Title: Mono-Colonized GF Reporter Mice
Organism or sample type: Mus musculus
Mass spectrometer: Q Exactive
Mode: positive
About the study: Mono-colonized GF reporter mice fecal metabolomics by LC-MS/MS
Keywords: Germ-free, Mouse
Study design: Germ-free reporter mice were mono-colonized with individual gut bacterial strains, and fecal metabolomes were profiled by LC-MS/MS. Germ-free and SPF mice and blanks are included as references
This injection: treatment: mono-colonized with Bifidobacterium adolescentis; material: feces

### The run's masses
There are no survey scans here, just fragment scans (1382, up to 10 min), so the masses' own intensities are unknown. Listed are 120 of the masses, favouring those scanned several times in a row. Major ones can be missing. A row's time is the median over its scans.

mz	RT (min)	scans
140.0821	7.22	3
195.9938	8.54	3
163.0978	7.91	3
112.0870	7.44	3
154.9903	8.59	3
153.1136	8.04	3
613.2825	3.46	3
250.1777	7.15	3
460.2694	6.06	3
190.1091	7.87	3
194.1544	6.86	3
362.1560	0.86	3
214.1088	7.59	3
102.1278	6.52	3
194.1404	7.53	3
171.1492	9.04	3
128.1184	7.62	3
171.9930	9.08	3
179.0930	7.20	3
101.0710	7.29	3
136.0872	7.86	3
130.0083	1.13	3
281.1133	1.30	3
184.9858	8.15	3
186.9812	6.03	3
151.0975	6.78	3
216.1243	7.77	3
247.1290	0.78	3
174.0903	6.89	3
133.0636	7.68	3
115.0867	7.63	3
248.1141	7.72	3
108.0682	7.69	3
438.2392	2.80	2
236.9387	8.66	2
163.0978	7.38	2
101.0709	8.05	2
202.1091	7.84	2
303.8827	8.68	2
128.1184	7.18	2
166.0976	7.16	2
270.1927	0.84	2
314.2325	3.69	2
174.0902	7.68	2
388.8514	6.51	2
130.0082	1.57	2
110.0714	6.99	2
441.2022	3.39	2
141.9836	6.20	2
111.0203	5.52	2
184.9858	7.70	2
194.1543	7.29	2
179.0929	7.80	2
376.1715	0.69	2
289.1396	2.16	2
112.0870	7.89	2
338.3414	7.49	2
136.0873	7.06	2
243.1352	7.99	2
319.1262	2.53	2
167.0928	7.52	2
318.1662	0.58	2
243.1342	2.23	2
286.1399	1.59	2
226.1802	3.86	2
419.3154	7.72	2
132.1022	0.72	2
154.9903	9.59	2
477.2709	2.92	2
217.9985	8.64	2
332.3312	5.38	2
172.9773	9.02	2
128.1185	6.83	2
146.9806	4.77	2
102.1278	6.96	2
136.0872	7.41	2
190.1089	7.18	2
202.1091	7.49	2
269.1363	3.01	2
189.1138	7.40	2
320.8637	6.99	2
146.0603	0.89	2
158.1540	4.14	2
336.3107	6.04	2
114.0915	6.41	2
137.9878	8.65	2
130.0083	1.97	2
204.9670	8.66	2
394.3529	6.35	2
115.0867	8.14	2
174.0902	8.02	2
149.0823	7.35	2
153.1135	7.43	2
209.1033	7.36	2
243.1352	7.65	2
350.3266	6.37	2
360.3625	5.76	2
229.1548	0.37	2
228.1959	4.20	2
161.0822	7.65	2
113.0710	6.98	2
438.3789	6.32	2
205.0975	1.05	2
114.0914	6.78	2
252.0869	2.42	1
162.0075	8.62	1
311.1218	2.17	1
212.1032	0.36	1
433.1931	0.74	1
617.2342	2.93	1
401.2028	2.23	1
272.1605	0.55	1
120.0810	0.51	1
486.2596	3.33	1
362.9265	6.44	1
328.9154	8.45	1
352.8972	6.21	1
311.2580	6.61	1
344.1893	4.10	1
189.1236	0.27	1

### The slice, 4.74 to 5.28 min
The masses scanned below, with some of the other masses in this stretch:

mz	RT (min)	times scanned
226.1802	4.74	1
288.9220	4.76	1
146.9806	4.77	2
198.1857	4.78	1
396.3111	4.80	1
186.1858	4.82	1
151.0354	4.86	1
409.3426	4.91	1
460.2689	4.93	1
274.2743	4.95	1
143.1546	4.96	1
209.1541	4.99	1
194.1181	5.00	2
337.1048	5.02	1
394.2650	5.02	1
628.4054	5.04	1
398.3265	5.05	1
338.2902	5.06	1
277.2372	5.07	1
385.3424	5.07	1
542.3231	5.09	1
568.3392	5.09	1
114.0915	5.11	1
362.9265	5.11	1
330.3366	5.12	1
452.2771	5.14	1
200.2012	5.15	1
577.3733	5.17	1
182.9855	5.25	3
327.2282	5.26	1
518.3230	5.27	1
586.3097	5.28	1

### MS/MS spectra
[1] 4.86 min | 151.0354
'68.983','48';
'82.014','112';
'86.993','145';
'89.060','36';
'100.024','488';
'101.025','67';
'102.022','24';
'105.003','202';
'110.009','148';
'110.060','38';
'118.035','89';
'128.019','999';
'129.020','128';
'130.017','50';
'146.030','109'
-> Probably not a sample metabolite as such: magnesium adduct ion, MgC5H7N2O2+.

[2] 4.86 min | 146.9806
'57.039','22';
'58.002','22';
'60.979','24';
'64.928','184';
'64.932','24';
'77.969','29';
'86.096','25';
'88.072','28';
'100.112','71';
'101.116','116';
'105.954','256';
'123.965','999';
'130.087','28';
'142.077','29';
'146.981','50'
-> Reads as inorganic or metal-containing ion.

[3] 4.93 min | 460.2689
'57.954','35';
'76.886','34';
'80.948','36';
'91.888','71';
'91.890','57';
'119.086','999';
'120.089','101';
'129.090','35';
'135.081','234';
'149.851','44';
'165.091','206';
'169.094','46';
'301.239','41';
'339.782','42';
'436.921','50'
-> Tentative composition C26H38NO6+. This scan alone may not settle the call.
Fragment ions: 119.086: C9H11+ | 135.081: C9H11O+ | 165.091: C10H13O2+

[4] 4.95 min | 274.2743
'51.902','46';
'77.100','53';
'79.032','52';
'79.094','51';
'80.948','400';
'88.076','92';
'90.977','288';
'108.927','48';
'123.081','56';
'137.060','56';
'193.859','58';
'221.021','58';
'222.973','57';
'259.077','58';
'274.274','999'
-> Tentative composition C16H36NO2+.

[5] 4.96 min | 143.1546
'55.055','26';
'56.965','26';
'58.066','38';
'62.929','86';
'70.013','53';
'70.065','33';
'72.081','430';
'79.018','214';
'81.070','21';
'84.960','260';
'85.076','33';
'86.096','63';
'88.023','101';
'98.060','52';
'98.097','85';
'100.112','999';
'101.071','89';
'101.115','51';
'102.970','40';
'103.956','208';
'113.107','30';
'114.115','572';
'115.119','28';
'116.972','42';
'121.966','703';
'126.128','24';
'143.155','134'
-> Ion C8H19N2+, likely [M+H]+ of C8H18N2; structure open.
Fragment ions: 72.081: C4H10N+ loss of C4H9N | 86.096: C5H12N+ loss of C3H7N | 98.097: C6H12N+ loss of C2H7N | 100.112: C6H14N+ loss of C2H5N | 143.155: precursor

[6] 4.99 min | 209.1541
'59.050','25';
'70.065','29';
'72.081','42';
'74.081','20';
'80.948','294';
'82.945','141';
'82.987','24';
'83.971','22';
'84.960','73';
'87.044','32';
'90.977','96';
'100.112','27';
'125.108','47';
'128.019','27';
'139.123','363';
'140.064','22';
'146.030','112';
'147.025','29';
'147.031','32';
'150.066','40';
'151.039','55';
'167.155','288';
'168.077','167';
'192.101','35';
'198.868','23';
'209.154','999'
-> The ion is C13H21O2+. This scan alone may not settle the call. Some main peaks are unassigned, so the spectrum may be mixed.

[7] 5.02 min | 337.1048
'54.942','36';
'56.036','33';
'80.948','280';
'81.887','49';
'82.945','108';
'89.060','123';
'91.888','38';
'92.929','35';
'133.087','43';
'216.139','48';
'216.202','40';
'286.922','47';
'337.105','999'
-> The ion is C18H18NaO5+. Another ion of the same compound would help confirm this.

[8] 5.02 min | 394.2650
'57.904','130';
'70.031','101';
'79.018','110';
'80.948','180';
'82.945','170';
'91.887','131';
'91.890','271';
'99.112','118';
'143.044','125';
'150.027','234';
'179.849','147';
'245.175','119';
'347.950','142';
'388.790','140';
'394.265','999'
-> Tentative composition C21H38NaO5+. The selected precursor is its M+1 isotope peak.

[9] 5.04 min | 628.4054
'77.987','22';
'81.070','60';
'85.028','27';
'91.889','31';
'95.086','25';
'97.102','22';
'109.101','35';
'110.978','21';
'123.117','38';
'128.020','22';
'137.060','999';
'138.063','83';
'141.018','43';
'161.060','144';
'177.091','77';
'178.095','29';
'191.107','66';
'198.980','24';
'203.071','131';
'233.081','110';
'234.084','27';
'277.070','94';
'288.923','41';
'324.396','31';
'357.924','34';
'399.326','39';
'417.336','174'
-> Tentative composition C33H58NO10+.
Fragment ions: 81.070: C6H9+ | 137.060: C8H9O2+ | 141.018: C6H5O4+ | 161.060: C10H9O2+ | 177.091: C11H13O2+ | 191.107: C12H15O2+ | 203.071: C12H11O3+ | 233.081: C13H13O4+ | 277.070: C14H13O6+ | 417.336: C27H45O3+

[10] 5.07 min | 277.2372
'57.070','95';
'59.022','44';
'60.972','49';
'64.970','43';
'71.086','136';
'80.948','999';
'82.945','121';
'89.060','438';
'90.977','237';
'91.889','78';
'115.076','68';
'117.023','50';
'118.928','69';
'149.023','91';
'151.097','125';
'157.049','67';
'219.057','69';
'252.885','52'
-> The ion is C15H33O4+. Some main peaks are unassigned, so the spectrum may be mixed.

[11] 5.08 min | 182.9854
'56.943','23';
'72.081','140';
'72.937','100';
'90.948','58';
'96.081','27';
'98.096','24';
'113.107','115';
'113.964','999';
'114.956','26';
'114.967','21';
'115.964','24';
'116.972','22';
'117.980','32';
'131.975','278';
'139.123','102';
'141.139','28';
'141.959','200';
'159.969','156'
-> Reads as inorganic or metal-containing ion.

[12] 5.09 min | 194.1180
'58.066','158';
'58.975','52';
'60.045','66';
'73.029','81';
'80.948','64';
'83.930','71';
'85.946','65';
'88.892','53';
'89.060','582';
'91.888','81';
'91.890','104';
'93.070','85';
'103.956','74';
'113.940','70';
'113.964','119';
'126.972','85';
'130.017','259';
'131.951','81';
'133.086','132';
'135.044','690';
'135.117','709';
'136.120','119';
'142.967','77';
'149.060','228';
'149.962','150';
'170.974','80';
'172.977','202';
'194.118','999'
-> Tentative composition C11H16NO2+.
Fragment ions: 58.066: C3H8N+ loss of C8H8O2 | 60.045: C2H6NO+ loss of C9H10O | 73.029: C3H5O2+ loss of C8H11N | 93.070: C7H9+ loss of C4H7NO2 | 135.044: C8H7O2+ loss of C3H9N | 135.117: C10H15+ loss of CHNO2 | 149.060: C9H9O2+ loss of C2H7N | 194.118: precursor

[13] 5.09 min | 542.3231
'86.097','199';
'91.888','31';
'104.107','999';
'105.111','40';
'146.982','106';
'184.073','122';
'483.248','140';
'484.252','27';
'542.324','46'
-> Ion C26H50NNaO7P+, likely [M+Na]+ of C26H50NO7P; structure open. Class: Glycerophospholipids.
Fragment ions: 86.097: C5H12N+ | 104.107: C5H14NO+ | 146.982: C2H5NaO4P+ | 483.248: C23H41NaO7P+ loss of C3H9N | 542.324: precursor

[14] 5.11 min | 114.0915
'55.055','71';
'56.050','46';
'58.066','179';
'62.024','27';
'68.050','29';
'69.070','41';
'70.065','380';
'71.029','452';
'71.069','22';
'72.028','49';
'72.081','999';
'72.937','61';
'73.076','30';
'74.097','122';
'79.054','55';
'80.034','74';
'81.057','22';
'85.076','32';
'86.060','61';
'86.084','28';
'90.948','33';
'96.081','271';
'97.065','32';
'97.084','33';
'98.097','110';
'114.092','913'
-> Ion C6H12NO+, likely [M+H]+ of C6H11NO; structure open.
Chance of each structure for C6H11NO [M+H]+: 3-iminohexan-2-one, CCCC(=N)C(C)=O 0.08 | 2-Acetylpyrrolidine, CC(=O)C1CCCN1 0.05 | 5-iminohexan-2-one, CC(=N)CCC(C)=O 0.03 | not listed 0.84
Fragment ions: 55.055: C4H7+ loss of C2H5NO | 56.050: C3H6N+ loss of C3H6O | 58.066: C3H8N+ loss of C3H4O | 69.070: C5H9+ loss of CH3NO | 70.065: C4H8N+ loss of C2H4O | 72.081: C4H10N+ loss of C2H2O | 79.054: C6H7+ loss of H2O + NH3 | 86.060: C4H8NO+ loss of C2H4 | 96.081: C6H10N+ loss of H2O | 114.092: precursor

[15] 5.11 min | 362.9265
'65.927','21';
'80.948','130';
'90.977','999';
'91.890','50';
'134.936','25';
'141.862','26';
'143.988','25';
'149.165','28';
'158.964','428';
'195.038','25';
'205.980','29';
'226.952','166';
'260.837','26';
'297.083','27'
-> Reads as salt cluster ion.

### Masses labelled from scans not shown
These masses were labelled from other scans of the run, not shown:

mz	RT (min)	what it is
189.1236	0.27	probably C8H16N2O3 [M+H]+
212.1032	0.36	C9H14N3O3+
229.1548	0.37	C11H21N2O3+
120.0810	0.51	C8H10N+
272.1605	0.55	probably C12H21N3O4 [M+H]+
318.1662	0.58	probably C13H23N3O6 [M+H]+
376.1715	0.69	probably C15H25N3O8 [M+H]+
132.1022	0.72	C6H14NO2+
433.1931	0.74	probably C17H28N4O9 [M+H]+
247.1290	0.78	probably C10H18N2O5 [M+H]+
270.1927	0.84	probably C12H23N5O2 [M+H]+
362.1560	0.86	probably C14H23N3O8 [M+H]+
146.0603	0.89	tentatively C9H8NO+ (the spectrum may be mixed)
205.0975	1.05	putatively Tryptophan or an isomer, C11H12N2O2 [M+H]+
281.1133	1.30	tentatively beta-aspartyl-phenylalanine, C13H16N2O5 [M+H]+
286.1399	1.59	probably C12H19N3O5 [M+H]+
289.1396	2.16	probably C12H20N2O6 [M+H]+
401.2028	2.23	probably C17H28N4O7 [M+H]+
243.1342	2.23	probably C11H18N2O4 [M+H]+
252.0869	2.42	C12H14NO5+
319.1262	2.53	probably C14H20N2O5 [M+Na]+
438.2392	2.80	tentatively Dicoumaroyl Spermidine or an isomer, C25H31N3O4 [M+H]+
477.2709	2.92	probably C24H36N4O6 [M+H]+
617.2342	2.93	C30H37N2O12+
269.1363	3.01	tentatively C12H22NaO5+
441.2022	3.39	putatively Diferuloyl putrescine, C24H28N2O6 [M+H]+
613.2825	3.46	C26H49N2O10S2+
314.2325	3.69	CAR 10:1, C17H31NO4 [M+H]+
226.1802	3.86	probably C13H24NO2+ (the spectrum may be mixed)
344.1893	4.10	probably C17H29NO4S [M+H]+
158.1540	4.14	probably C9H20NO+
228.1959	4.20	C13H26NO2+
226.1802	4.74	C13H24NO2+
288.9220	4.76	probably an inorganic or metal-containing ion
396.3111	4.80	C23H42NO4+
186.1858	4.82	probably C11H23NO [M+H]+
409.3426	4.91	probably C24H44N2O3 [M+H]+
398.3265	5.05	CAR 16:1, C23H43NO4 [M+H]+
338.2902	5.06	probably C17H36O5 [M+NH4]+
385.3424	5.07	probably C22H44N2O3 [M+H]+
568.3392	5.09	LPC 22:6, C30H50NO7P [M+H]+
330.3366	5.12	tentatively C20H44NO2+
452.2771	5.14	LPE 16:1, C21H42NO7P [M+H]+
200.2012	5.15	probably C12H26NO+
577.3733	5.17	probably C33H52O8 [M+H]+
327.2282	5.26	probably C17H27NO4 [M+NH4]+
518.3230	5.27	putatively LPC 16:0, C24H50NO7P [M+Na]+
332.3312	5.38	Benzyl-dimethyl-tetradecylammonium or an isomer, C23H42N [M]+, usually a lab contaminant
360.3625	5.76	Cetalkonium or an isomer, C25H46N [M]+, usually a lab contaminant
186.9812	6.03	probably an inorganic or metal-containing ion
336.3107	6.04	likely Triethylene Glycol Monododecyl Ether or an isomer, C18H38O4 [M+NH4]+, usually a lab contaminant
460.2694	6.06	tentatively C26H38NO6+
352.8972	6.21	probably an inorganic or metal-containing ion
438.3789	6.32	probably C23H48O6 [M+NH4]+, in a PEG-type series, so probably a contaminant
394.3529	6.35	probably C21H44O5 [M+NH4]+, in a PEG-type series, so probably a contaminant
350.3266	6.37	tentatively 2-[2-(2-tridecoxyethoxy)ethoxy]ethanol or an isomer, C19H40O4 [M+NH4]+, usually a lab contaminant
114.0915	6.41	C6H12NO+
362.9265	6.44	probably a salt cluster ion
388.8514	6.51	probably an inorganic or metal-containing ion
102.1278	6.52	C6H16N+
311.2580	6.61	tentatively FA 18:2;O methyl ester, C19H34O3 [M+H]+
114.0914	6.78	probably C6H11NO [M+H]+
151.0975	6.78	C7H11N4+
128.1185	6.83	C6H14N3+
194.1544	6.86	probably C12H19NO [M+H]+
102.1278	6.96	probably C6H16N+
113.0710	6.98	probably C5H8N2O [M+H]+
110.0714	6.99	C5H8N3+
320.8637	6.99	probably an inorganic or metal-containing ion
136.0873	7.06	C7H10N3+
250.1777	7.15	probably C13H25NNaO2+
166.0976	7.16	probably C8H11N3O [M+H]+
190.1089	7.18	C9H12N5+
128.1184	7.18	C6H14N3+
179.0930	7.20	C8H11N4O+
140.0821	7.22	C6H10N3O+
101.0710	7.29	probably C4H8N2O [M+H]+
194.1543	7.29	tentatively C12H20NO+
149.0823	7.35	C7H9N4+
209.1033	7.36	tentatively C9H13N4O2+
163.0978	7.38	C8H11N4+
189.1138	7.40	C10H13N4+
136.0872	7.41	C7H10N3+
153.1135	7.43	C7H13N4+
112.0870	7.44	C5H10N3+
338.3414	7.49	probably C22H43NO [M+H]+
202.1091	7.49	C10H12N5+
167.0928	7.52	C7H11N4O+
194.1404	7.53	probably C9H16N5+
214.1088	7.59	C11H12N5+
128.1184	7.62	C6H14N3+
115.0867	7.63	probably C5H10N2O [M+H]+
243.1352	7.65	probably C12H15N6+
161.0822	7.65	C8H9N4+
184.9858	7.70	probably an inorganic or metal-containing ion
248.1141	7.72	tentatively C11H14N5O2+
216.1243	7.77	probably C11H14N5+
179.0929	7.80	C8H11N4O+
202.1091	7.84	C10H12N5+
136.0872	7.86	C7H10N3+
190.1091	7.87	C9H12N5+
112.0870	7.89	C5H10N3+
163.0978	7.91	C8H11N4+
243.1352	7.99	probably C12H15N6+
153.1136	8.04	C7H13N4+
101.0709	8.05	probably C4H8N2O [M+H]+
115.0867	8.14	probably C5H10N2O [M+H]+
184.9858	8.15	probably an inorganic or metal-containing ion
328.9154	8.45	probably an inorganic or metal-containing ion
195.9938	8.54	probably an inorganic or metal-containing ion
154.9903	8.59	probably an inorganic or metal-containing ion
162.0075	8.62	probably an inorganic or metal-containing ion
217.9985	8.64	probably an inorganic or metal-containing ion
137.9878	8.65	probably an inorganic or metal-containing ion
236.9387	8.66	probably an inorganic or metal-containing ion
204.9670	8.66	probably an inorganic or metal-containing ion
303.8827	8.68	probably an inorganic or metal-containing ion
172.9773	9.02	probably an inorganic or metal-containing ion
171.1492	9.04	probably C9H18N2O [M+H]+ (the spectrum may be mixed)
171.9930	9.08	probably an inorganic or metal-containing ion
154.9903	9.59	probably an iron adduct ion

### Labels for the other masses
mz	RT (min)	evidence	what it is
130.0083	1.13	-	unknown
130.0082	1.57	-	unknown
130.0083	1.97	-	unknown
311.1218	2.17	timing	probably [M+Na]+ of the molecule that gives 289.1396 (C12H20N2O6)
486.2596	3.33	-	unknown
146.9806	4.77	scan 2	probably an inorganic or metal-containing ion
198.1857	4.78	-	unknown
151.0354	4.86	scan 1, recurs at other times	probably a magnesium adduct ion (perhaps background, or a peak's tail)
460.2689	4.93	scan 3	tentatively C26H38NO6+
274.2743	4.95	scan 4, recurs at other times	tentatively C16H36NO2+ (perhaps background, or a peak's tail)
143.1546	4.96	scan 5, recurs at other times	probably C8H18N2 [M+H]+ (perhaps background, or a peak's tail)
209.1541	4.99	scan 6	probably C13H21O2+ (the spectrum may be mixed)
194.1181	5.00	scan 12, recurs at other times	tentatively C11H16NO2+ (perhaps background, or a peak's tail)
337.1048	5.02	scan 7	probably C18H18NaO5+
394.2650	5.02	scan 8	perhaps an isotope peak of C21H38NaO5+
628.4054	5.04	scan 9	tentatively C33H58NO10+
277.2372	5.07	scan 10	probably C15H33O4+ (the spectrum may be mixed)
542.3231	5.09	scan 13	probably C26H50NO7P [M+Na]+
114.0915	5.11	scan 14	probably C6H11NO [M+H]+
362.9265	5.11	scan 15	probably a salt cluster ion
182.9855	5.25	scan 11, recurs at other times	probably an inorganic or metal-containing ion (perhaps background, or a peak's tail)
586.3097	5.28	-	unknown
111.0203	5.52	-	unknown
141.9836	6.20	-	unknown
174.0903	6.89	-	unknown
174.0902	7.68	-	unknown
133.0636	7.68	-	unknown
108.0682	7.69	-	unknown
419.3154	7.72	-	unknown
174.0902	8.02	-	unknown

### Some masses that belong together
- At 2.16 min, 2 masses probably come from one molecule, C12H20N2O6: 289.1396 [M+H]+ and 311.1218 [M+Na]+.